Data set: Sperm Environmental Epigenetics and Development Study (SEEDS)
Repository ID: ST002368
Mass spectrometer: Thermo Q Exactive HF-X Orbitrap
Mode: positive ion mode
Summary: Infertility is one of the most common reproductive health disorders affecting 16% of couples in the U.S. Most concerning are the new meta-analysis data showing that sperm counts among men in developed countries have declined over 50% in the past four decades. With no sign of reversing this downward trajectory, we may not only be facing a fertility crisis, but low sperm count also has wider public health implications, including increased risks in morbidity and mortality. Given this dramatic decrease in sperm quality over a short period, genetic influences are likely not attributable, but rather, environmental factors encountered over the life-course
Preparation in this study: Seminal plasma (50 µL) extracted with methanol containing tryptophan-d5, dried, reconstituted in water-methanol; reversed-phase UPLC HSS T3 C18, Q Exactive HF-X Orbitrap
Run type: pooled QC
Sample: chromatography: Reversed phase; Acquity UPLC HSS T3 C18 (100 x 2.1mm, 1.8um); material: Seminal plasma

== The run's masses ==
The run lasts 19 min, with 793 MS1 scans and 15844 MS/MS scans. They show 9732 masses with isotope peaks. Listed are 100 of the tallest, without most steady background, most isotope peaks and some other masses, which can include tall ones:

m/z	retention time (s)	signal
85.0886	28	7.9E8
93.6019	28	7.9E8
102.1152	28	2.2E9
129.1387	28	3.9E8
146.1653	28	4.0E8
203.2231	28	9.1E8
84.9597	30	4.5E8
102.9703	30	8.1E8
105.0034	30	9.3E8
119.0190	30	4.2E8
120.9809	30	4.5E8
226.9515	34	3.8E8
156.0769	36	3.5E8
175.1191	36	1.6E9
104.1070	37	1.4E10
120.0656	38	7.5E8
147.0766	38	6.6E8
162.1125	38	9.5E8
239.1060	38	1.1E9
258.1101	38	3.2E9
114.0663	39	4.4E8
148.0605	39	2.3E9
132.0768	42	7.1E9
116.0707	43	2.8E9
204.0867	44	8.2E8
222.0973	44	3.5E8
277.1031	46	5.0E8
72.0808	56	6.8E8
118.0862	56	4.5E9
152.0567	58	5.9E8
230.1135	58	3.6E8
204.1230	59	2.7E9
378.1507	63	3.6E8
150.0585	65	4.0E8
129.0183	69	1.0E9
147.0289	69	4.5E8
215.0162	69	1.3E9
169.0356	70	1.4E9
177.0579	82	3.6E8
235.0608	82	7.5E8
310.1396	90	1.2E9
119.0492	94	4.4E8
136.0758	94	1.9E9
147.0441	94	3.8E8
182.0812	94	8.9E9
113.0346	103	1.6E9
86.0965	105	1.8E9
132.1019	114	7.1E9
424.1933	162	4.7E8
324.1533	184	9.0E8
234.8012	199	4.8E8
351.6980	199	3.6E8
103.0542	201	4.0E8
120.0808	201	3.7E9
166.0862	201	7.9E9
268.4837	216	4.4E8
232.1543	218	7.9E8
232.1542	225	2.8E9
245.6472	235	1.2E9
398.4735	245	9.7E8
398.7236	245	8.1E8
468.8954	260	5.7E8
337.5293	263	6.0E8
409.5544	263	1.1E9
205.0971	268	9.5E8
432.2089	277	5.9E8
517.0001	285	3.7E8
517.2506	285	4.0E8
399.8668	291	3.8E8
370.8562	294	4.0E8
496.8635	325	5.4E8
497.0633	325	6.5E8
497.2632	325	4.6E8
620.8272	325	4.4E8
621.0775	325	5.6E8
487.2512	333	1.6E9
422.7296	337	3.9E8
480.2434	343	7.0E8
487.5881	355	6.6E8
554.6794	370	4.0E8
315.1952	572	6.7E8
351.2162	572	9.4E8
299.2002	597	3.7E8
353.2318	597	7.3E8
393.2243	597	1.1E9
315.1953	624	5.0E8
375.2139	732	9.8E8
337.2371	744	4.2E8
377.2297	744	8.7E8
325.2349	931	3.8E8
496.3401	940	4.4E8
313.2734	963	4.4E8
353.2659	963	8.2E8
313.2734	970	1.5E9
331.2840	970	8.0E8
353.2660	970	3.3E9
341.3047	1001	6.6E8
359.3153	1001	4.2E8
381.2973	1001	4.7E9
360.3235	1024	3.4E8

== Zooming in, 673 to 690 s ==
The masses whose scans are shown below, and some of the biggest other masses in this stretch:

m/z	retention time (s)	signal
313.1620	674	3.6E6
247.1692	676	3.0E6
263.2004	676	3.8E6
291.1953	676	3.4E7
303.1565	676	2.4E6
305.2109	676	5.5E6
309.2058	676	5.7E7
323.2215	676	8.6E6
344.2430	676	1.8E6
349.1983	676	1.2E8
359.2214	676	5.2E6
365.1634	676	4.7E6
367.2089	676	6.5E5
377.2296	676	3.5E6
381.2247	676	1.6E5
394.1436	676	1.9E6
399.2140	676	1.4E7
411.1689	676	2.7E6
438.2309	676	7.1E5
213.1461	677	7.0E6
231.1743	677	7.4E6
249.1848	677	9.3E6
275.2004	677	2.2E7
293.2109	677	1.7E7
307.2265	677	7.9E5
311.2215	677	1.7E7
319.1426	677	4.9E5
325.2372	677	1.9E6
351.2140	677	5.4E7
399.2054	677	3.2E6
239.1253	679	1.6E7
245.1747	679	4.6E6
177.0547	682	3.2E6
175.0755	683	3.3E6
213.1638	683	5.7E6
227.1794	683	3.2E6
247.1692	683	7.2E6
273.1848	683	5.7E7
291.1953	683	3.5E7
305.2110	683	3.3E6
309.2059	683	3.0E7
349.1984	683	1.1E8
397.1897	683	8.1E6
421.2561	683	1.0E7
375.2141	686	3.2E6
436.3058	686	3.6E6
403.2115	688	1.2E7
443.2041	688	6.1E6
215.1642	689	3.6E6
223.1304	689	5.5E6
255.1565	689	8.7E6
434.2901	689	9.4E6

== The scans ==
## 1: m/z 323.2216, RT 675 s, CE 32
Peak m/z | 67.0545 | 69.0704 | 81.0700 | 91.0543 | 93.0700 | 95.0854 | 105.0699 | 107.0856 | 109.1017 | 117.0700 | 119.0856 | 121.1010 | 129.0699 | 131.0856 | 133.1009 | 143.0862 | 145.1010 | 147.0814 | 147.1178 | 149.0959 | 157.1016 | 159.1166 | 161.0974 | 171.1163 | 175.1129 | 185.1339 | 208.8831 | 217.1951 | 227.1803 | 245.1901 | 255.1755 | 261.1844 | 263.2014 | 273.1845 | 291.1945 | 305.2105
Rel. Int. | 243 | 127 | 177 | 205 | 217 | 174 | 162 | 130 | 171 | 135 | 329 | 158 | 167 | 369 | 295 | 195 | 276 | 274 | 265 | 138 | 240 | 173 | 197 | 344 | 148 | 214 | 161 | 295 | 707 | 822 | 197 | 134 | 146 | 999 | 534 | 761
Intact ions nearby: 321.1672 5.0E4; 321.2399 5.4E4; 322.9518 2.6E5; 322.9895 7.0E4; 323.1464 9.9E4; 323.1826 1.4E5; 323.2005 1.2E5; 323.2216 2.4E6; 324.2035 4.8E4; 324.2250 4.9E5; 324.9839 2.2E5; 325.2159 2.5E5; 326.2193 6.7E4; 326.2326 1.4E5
Composition C19H31O4+; not identified further. Estimated probability 1.00.
Annotated peaks: 67.0545 C5H7+; 69.0704 C5H9+; 81.0700 C6H9+; 91.0543 C7H7+; 93.0700 C7H9+; 95.0854 C7H11+; 105.0699 C8H9+; 107.0856 C8H11+; 109.1017 C8H13+; 117.0700 C9H9+; 119.0856 C9H11+; 121.1010 C9H13+; 129.0699 C10H9+; 131.0856 C10H11+; 133.1009 C10H13+; 143.0862 C11H11+; 145.1010 C11H13+; 147.0814 C10H11O+; 147.1178 C11H15+; 149.0959 C10H13O+; 157.1016 C12H13+; 159.1166 C12H15+; 171.1163 C13H15+; 217.1951 C16H25+; 227.1803 C17H23+; 245.1901 C17H25O+; 255.1755 C18H23O+; 261.1844 C17H25O2+; 263.2014 C17H27O2+; 273.1845 C18H25O2+; 305.2105 C19H29O3+

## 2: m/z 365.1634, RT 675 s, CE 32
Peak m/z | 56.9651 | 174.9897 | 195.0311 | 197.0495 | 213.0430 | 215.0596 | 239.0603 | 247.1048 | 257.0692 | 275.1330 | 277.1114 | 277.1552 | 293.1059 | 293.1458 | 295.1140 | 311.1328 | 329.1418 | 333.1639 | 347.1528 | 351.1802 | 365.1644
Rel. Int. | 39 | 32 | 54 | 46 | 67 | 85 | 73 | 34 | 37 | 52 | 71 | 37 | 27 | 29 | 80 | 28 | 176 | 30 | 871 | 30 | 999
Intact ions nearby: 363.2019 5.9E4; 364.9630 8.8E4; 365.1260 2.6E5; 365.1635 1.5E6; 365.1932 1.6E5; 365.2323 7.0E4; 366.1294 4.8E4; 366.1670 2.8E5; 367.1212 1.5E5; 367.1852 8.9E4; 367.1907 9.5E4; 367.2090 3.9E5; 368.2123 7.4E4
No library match. No confident formula. Neutral losses: H2O to 347.1528, 2 H2O to 329.1418.

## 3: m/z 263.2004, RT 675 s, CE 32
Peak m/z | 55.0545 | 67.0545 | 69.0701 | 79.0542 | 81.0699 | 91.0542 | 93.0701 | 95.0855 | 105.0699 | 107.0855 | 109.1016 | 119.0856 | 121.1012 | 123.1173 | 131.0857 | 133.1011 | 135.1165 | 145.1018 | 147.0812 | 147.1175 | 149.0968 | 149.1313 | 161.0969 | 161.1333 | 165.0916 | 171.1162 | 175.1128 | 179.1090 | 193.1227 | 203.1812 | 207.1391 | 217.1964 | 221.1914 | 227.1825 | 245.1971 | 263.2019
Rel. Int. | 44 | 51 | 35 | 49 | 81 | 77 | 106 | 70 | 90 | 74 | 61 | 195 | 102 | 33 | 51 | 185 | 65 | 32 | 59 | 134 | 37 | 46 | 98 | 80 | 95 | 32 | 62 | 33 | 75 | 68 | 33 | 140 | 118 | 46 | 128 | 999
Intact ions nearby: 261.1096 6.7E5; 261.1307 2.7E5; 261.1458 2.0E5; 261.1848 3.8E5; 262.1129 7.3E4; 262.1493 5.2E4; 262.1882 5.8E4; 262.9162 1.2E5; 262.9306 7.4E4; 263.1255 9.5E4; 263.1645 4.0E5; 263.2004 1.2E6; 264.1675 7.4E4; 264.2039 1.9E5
Composition C17H27O2+; not identified further. This scan alone may not settle the call. Estimated probability 0.98.
Annotated peaks: 55.0545 C4H7+; 67.0545 C5H7+; 69.0701 C5H9+; 79.0542 C6H7+; 81.0699 C6H9+; 91.0542 C7H7+; 93.0701 C7H9+; 95.0855 C7H11+; 105.0699 C8H9+; 107.0855 C8H11+; 109.1016 C8H13+; 119.0856 C9H11+; 121.1012 C9H13+; 123.1173 C9H15+; 131.0857 C10H11+; 133.1011 C10H13+; 135.1165 C10H15+; 145.1018 C11H13+; 147.0812 C10H11O+; 147.1175 C11H15+; 149.0968 C10H13O+; 161.0969 C11H13O+; 161.1333 C12H17+; 165.0916 C10H13O2+; 175.1128 C12H15O+; 193.1227 C12H17O2+; 207.1391 C13H19O2+; 263.2019 C17H27O2+ precursor

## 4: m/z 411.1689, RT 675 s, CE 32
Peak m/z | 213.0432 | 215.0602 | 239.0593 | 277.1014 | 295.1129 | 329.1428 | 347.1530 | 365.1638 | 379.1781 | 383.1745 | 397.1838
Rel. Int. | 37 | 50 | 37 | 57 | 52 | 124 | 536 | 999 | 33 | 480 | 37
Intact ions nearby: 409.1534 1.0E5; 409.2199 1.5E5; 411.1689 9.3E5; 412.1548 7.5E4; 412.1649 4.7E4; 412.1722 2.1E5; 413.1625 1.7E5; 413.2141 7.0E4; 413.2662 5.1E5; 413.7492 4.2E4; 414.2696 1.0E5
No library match. No confident formula. Neutral losses: CO to 383.1745, CH2O2 to 365.1638, CH2O2 + H2O to 347.1530.

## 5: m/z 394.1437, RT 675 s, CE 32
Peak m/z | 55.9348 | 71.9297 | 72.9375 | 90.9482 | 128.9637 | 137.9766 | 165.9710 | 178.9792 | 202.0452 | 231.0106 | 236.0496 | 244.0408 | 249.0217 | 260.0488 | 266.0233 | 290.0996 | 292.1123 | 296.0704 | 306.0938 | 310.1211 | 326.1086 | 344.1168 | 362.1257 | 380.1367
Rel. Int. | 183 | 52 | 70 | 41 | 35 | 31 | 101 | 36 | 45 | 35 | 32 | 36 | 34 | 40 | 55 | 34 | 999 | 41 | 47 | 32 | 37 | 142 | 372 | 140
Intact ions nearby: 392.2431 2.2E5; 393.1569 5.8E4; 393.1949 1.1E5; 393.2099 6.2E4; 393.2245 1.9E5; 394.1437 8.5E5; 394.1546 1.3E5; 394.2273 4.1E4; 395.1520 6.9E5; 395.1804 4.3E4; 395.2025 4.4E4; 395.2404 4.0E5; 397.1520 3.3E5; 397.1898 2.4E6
Reads as iron adduct ion (FeC16H33NO4Cl+). Estimated probability 0.60.

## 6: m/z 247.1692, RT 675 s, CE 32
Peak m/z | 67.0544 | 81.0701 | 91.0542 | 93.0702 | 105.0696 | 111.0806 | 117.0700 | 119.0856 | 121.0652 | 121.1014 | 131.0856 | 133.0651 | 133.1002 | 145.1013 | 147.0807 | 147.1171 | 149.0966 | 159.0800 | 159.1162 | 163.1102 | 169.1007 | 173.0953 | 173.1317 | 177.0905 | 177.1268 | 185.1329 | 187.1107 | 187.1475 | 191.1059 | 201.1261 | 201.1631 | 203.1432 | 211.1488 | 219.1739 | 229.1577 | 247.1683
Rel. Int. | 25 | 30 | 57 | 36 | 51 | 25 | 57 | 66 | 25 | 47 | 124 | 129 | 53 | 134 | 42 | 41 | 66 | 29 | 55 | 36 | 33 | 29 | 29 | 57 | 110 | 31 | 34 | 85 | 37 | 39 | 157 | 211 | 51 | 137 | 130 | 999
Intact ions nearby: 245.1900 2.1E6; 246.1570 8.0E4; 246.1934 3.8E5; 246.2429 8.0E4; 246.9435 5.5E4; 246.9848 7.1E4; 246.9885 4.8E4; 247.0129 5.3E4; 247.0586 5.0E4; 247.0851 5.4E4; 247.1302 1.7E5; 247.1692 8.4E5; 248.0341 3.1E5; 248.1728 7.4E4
Composition C16H23O2+; not identified further. Estimated probability 1.00.
Annotated peaks: 67.0544 C5H7+; 81.0701 C6H9+; 91.0542 C7H7+; 93.0702 C7H9+; 105.0696 C8H9+; 111.0806 C7H11O+; 117.0700 C9H9+; 119.0856 C9H11+; 121.0652 C8H9O+; 121.1014 C9H13+; 131.0856 C10H11+; 133.0651 C9H9O+; 145.1013 C11H13+; 147.0807 C10H11O+; 147.1171 C11H15+; 149.0966 C10H13O+; 159.0800 C11H11O+; 159.1162 C12H15+; 169.1007 C13H13+; 173.0953 C12H13O+; 173.1317 C13H17+; 177.0905 C11H13O2+; 177.1268 C12H17O+; 185.1329 C14H17+; 187.1475 C14H19+; 191.1059 C12H15O2+; 201.1631 C15H21+; 203.1432 C14H19O+; 211.1488 C16H19+; 219.1739 C15H23O+; 247.1683 C16H23O2+ precursor

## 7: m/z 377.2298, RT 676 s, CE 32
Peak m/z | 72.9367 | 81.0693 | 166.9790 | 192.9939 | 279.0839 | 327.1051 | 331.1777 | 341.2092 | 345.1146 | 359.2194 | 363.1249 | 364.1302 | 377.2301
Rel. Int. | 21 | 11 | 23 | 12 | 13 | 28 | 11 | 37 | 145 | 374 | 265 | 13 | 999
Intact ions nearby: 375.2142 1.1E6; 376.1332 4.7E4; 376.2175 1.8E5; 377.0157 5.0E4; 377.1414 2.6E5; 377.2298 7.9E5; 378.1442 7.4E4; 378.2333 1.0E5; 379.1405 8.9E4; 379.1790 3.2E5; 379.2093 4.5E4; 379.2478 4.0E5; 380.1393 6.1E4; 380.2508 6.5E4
C20H34NaO5+; most likely C20H34O5 as [M+Na]+. No structure assigned.

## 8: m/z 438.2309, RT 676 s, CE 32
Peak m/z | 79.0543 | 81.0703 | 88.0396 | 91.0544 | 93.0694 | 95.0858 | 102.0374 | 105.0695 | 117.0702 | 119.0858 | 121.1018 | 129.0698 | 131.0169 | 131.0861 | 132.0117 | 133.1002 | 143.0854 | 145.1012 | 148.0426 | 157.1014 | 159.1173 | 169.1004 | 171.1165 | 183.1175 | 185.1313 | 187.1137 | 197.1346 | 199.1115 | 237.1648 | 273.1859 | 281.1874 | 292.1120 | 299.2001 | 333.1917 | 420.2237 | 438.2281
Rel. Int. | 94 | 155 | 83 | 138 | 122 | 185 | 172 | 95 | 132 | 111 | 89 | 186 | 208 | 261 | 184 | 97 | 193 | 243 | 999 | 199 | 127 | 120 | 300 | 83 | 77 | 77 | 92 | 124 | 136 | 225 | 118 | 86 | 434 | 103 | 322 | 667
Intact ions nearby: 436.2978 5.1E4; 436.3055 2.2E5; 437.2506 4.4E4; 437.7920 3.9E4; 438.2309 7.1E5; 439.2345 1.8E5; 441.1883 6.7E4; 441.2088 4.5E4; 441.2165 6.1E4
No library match. No confident formula. Low-mass fragments fit 171.1165 C13H15+, 159.1173 C12H15+, 157.1014 C12H13+, 145.1012 C11H13+, 143.0854 C11H11+, 131.0861 C10H11+, 129.0698 C10H9+, 121.1018 C9H13+, 119.0858 C9H11+, 117.0702 C9H9+, 105.0695 C8H9+, 95.0858 C7H11+, 93.0694 C7H9+, 91.0544 C7H7+, 88.0396 C3H6NO2+, 81.0703 C6H9+, 79.0543 C6H7+.

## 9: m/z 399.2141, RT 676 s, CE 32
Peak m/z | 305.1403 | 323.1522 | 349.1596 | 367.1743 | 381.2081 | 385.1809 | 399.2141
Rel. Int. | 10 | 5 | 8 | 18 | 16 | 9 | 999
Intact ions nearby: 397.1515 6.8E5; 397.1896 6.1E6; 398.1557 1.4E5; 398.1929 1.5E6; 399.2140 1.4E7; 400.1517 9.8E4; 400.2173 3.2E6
Best ion formula, uncertain: C22H32NaO5+. This scan alone may not settle the call.

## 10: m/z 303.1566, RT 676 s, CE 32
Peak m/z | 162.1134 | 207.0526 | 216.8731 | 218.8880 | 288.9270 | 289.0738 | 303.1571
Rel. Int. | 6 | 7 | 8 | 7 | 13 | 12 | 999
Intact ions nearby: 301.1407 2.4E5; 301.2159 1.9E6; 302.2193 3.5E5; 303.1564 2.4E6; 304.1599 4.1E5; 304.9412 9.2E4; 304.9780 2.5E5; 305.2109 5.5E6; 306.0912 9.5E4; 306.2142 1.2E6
Composition C16H24NaO4+; not identified further. This scan alone may not settle the call.

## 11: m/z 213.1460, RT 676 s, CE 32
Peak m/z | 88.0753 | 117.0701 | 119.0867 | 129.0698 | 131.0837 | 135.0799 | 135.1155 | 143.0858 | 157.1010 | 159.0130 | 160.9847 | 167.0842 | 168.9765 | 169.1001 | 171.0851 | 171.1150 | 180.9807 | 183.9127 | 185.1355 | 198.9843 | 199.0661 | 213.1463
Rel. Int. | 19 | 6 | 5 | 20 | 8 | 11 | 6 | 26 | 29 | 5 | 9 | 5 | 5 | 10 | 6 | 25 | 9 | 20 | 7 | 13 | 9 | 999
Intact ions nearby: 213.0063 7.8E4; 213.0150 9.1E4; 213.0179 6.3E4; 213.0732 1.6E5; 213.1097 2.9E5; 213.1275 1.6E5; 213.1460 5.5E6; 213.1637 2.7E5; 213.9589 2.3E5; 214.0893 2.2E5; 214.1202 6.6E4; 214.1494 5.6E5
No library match. No confident formula.

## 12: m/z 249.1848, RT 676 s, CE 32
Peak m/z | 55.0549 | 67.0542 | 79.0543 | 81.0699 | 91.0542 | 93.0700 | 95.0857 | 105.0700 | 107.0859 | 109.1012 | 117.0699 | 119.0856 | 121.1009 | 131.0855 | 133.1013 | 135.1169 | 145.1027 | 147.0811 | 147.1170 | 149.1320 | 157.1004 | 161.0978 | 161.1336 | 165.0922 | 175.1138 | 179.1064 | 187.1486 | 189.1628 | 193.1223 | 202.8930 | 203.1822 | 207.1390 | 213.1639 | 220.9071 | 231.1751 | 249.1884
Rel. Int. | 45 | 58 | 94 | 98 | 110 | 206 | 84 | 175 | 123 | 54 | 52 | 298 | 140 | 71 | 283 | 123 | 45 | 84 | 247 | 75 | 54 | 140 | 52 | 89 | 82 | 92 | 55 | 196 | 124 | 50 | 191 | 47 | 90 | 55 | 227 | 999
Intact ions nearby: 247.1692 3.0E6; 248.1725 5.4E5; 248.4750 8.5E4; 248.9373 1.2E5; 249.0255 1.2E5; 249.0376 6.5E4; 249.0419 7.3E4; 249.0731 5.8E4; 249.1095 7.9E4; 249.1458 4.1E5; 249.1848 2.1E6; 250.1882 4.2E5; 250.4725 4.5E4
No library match. Formula candidates: C16H25O2+, score 0.95. Assuming C16H25O2+: fragments: 231.1751 C16H23O+, 213.1639 C16H21+, 207.1390 C13H19O2+, 193.1223 C12H17O2+, 187.1486 C14H19+, 179.1064 C11H15O2+, 161.1336 C12H17+, 149.1320 C11H17+, 147.1170 C11H15+, 147.0811 C10H11O+, 135.1169 C10H15+, 133.1013 C10H13+, 131.0855 C10H11+, 121.1009 C9H13+, 119.0856 C9H11+, 117.0699 C9H9+, 109.1012 C8H13+, 107.0859 C8H11+, 105.0700 C8H9+, 95.0857 C7H11+, 93.0700 C7H9+, 91.0542 C7H7+, 81.0699 C6H9+, 79.0543 C6H7+, 67.0542 C5H7+, 55.0549 C4H7+. Neutral losses: H2O to 231.1751, 2 H2O to 213.1639, C4H8 to 193.1223, C2H4O2 to 189.1628.

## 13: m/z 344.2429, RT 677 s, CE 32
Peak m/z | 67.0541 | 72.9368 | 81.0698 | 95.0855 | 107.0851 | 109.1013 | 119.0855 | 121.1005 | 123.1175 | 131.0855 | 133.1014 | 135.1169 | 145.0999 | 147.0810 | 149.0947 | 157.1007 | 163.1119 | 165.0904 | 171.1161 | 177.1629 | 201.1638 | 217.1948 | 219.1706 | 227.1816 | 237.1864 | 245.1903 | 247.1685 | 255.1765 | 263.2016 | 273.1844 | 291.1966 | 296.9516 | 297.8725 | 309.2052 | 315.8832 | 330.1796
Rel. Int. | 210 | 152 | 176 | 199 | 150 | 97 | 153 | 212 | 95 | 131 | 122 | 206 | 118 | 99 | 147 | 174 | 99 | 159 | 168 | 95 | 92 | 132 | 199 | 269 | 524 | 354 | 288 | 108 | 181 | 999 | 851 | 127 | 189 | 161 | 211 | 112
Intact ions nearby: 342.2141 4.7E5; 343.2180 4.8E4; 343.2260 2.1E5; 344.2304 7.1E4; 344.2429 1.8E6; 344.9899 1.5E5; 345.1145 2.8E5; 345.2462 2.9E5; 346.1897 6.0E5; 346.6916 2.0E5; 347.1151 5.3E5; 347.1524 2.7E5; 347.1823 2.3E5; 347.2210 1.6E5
C18H34NO5+; most likely C18H30O5 as [M+NH4]+. No structure assigned. Estimated probability 0.99.
Annotated peaks: 67.0541 C5H7+; 81.0698 C6H9+; 95.0855 C7H11+; 107.0851 C8H11+; 109.1013 C8H13+; 119.0855 C9H11+; 121.1005 C9H13+; 123.1175 C9H15+; 131.0855 C10H11+; 133.1014 C10H13+; 135.1169 C10H15+; 147.0810 C10H11O+; 157.1007 C12H13+; 163.1119 C11H15O+; 165.0904 C10H13O2+; 171.1161 C13H15+; 177.1629 C13H21+; 201.1638 C15H21+; 217.1948 C16H25+; 245.1903 C17H25O+; 247.1685 C16H23O2+; 263.2016 C17H27O2+; 273.1844 C18H25O2+; 291.1966 C18H27O3+; 309.2052 C18H29O4+

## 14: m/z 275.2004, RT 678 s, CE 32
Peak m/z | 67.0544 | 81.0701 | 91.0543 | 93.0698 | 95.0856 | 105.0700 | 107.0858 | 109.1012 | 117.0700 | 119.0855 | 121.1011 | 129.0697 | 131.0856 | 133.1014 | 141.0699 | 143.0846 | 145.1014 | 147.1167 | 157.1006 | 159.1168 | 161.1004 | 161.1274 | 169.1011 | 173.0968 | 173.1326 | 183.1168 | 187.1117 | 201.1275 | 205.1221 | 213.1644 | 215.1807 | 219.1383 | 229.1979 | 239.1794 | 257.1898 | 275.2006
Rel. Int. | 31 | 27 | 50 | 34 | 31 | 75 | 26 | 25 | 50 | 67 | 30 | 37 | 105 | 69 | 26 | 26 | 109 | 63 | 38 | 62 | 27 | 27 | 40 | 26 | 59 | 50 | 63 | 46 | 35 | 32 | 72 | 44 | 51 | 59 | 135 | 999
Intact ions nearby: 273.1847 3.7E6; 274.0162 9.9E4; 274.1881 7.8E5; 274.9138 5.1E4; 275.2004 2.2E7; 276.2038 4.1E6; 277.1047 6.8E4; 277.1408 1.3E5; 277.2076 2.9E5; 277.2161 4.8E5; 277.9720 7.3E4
Composition C18H27O2+; not identified further. Estimated probability 1.00.
Annotated peaks: 67.0544 C5H7+; 81.0701 C6H9+; 91.0543 C7H7+; 93.0698 C7H9+; 95.0856 C7H11+; 105.0700 C8H9+; 107.0858 C8H11+; 109.1012 C8H13+; 117.0700 C9H9+; 119.0855 C9H11+; 121.1011 C9H13+; 129.0697 C10H9+; 131.0856 C10H11+; 133.1014 C10H13+; 141.0699 C11H9+; 143.0846 C11H11+; 145.1014 C11H13+; 147.1167 C11H15+; 157.1006 C12H13+; 159.1168 C12H15+; 173.0968 C12H13O+; 173.1326 C13H17+; 187.1117 C13H15O+; 201.1275 C14H17O+; 205.1221 C13H17O2+; 213.1644 C16H21+; 219.1383 C14H19O2+; 239.1794 C18H23+; 257.1898 C18H25O+; 275.2006 C18H27O2+ precursor

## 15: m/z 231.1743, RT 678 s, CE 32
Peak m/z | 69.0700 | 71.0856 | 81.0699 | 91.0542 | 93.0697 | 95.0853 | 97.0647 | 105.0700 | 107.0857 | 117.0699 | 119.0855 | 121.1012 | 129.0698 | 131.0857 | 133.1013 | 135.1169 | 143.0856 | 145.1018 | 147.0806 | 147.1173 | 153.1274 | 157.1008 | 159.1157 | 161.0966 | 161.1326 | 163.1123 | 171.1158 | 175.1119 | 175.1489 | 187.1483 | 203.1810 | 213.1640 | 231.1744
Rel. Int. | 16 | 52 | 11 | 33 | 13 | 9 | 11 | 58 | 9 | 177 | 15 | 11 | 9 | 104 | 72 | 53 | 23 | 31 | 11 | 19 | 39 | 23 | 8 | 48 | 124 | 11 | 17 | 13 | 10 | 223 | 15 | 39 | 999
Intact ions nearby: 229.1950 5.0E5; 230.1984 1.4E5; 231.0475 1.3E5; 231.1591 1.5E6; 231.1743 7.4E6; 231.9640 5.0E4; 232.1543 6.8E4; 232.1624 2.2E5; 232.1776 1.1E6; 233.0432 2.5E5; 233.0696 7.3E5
Composition C16H23O+; not identified further. Estimated probability 1.00.
Annotated peaks: 69.0700 C5H9+; 71.0856 C5H11+; 81.0699 C6H9+; 91.0542 C7H7+; 93.0697 C7H9+; 95.0853 C7H11+; 97.0647 C6H9O+; 105.0700 C8H9+; 107.0857 C8H11+; 117.0699 C9H9+; 119.0855 C9H11+; 121.1012 C9H13+; 129.0698 C10H9+; 131.0857 C10H11+; 133.1013 C10H13+; 135.1169 C10H15+; 143.0856 C11H11+; 145.1018 C11H13+; 147.0806 C10H11O+; 147.1173 C11H15+; 153.1274 C10H17O+; 157.1008 C12H13+; 161.0966 C11H13O+; 161.1326 C12H17+; 163.1123 C11H15O+; 175.1119 C12H15O+; 175.1489 C13H19+; 187.1483 C14H19+; 213.1640 C16H21+; 231.1744 C16H23O+ precursor

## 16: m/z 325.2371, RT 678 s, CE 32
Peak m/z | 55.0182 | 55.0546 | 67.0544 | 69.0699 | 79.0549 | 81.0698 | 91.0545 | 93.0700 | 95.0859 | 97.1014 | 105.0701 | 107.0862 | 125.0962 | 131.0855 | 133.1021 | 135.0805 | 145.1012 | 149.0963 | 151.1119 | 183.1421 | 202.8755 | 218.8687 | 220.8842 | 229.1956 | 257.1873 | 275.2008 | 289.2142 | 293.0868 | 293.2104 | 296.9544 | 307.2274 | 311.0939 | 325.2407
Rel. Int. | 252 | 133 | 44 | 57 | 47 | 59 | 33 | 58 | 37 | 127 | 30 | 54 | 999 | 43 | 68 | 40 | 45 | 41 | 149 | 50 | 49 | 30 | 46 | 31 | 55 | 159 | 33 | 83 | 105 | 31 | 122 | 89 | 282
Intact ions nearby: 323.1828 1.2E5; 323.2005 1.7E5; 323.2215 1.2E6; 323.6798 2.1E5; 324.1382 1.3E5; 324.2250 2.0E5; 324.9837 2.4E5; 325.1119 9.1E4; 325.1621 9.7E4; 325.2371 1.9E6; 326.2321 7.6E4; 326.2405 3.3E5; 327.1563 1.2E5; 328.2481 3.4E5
Tentatively the lipid FA 18:3;O2 methyl ester (C19H32O4, [M+H]+). Estimated probability 0.56.
Annotated peaks: 55.0182 C3H3O+; 55.0546 C4H7+; 67.0544 C5H7+; 69.0699 C5H9+; 79.0549 C6H7+; 81.0698 C6H9+; 93.0700 C7H9+; 97.1014 C7H13+; 107.0862 C8H11+; 125.0962 C8H13O+; 131.0855 C10H11+; 133.1021 C10H13+; 135.0805 C9H11O+; 145.1012 C11H13+; 149.0963 C10H13O+; 151.1119 C10H15O+; 275.2008 C18H27O2+; 293.2104 C18H29O3+; 307.2274 C19H31O3+; 325.2407 C19H33O4+ precursor

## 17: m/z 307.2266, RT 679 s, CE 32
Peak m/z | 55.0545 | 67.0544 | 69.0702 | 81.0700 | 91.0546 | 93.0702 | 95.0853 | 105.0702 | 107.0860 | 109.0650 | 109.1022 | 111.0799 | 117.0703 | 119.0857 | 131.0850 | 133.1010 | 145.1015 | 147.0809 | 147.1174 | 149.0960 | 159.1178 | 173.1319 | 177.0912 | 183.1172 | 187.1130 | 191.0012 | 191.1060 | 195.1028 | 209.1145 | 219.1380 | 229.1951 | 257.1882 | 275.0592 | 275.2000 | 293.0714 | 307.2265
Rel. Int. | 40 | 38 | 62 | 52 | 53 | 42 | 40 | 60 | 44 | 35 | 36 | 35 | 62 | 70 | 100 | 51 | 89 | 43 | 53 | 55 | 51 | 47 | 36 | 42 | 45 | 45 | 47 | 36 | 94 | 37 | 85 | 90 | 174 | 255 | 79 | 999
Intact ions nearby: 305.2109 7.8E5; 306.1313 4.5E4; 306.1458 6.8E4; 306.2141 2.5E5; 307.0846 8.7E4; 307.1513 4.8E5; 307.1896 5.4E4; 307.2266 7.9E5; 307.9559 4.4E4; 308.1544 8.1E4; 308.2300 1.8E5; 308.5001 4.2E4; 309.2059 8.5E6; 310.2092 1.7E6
Comes out with scan 16, and the two masses fit one molecule, C19H32O4, as [M+H]+ there and [M+H-H2O]+ here. That would make the ion C19H31O3+.
Annotated peaks: 55.0545 C4H7+; 67.0544 C5H7+; 69.0702 C5H9+; 81.0700 C6H9+; 91.0546 C7H7+; 93.0702 C7H9+; 95.0853 C7H11+; 105.0702 C8H9+; 107.0860 C8H11+; 109.0650 C7H9O+; 109.1022 C8H13+; 111.0799 C7H11O+; 117.0703 C9H9+; 119.0857 C9H11+; 131.0850 C10H11+; 133.1010 C10H13+; 145.1015 C11H13+; 147.0809 C10H11O+; 147.1174 C11H15+; 149.0960 C10H13O+; 159.1178 C12H15+; 173.1319 C13H17+; 177.0912 C11H13O2+; 191.1060 C12H15O2+; 219.1380 C14H19O2+; 229.1951 C17H25+; 275.2000 C18H27O2+; 307.2265 C19H31O3+ precursor

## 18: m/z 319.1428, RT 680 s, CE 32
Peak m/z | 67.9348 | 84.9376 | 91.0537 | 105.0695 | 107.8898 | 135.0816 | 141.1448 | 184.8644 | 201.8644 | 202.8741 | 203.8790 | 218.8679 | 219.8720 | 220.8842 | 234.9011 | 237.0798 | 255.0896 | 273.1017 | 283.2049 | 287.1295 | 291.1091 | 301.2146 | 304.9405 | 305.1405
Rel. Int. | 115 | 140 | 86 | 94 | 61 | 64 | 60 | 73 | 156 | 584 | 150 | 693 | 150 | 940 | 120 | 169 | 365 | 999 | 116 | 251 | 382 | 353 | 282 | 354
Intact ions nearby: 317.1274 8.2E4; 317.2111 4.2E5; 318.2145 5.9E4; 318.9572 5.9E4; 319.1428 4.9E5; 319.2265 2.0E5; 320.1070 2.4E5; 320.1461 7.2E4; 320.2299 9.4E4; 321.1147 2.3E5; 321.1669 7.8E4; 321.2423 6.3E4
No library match. No confident formula. Neutral losses: C2H6O to 273.1017. Low-mass fragments fit 105.0695 C8H9+, 91.0537 C7H7+.

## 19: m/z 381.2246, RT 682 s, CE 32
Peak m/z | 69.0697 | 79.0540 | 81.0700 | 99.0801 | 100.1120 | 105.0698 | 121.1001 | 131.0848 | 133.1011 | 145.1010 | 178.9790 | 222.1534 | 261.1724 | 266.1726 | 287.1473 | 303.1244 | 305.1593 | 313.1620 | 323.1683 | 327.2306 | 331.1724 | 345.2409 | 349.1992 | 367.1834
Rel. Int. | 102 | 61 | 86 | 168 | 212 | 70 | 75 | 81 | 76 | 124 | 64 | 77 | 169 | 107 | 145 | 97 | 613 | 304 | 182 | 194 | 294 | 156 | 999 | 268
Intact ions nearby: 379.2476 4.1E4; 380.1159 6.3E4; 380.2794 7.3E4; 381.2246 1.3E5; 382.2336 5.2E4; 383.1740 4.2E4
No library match. No confident formula. Neutral losses: CH4O to 349.1992, C5H8 to 313.1620. Low-mass fragments fit 145.1010 C11H13+, 133.1011 C10H13+, 105.0698 C8H9+, 100.1120 C6H14N+, 81.0700 C6H9+, 79.0540 C6H7+, 69.0697 C5H9+.

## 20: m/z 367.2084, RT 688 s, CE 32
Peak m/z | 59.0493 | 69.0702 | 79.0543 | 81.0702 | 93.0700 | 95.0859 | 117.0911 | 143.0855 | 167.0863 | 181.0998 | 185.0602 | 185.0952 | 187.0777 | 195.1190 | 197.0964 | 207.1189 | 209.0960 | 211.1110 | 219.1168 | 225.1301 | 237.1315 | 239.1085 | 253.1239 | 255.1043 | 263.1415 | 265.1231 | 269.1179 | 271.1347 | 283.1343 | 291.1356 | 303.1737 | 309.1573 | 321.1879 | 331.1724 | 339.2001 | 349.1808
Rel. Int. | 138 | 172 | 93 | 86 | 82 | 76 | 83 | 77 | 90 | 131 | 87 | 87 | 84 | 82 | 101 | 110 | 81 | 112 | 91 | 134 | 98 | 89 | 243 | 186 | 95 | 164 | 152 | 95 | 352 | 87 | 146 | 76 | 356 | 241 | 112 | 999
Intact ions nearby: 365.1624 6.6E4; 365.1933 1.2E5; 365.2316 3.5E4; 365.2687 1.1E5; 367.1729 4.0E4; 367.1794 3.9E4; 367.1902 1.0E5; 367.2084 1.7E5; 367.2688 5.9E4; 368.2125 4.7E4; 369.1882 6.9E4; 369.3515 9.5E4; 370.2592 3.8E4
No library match. No confident formula. Low-mass fragments fit 167.0863 C13H11+, 143.0855 C11H11+, 117.0911 C6H13O2+, 95.0859 C7H11+, 93.0700 C7H9+, 81.0702 C6H9+, 79.0543 C6H7+, 69.0702 C5H9+, 59.0493 C3H7O+. The spectrum may be mixed.

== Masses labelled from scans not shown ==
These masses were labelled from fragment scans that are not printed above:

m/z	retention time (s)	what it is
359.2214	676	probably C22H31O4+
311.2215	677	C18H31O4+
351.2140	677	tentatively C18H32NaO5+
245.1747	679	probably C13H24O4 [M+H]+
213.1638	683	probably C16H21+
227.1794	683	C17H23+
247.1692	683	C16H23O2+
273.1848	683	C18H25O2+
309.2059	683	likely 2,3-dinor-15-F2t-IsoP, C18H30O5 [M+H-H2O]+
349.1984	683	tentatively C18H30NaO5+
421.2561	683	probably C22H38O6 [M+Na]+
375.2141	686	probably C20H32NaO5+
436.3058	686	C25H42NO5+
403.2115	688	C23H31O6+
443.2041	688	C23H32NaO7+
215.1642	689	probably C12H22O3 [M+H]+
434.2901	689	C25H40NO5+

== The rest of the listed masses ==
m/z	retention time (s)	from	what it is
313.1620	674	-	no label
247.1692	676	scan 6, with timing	C16H23O2+, probably an in-source fragment of the molecule that gives 344.2430 (C18H30O5)
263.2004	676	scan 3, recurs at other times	probably C17H27O2+ (perhaps background, or a peak's tail)
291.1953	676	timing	probably [M+H-2H2O]+ of the molecule that gives 344.2430 (C18H30O5)
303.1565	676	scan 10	probably C16H24NaO4+
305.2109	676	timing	probably an in-source fragment of the molecule that gives 323.2215 (C19H31O4+)
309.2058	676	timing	probably [M+H-H2O]+ of the molecule that gives 344.2430 (C18H30O5)
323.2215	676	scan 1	C19H31O4+
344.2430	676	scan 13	probably C18H30O5 [M+NH4]+
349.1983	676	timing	probably [M+Na]+ of the molecule that gives 344.2430 (C18H30O5)
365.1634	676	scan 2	no label
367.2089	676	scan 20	no label
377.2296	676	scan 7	probably C20H34O5 [M+Na]+
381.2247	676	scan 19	no label
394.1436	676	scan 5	probably an iron adduct ion
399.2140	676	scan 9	tentatively C22H32NaO5+
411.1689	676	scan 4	no label
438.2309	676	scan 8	no label
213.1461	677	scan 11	no label
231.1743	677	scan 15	C16H23O+
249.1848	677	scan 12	no label
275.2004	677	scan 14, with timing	probably [M+H-2H2O]+ of the molecule that gives 311.2215 (C18H30O4)
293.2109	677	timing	probably [M+H-H2O]+ of the molecule that gives 311.2215 (C18H30O4)
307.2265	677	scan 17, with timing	probably [M+H-H2O]+ of the molecule that gives 325.2372 (tentatively FA 18:3;O2 methyl ester)
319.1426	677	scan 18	no label
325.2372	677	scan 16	tentatively FA 18:3;O2 methyl ester, C19H32O4 [M+H]+
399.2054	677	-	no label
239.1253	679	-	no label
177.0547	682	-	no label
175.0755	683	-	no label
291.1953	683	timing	probably [M+H-2H2O]+ of the molecule that gives 309.2059 (likely 2,3-dinor-15-F2t-IsoP)
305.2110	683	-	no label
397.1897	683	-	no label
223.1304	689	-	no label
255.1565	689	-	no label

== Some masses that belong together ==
- At 676 s, 5 masses probably come from one molecule, C18H30O5: 344.2430 [M+NH4]+, 349.1983 [M+Na]+, 309.2058 [M+H-H2O]+, 291.1953 [M+H-2H2O]+ and 247.1692 fragment.
- At 677 s, 2 masses probably come from one molecule, tentatively FA 18:3;O2 methyl ester (C19H32O4): 325.2372 [M+H]+ and 307.2265 [M+H-H2O]+.
- At 677 s, 3 masses probably come from one molecule, C18H30O4: 311.2215 [M+H]+, 293.2109 [M+H-H2O]+ and 275.2004 [M+H-2H2O]+.
- At 683 s, 2 masses probably come from one molecule, likely 2,3-dinor-15-F2t-IsoP (C18H30O5): 309.2059 [M+H-H2O]+ and 291.1953 [M+H-2H2O]+.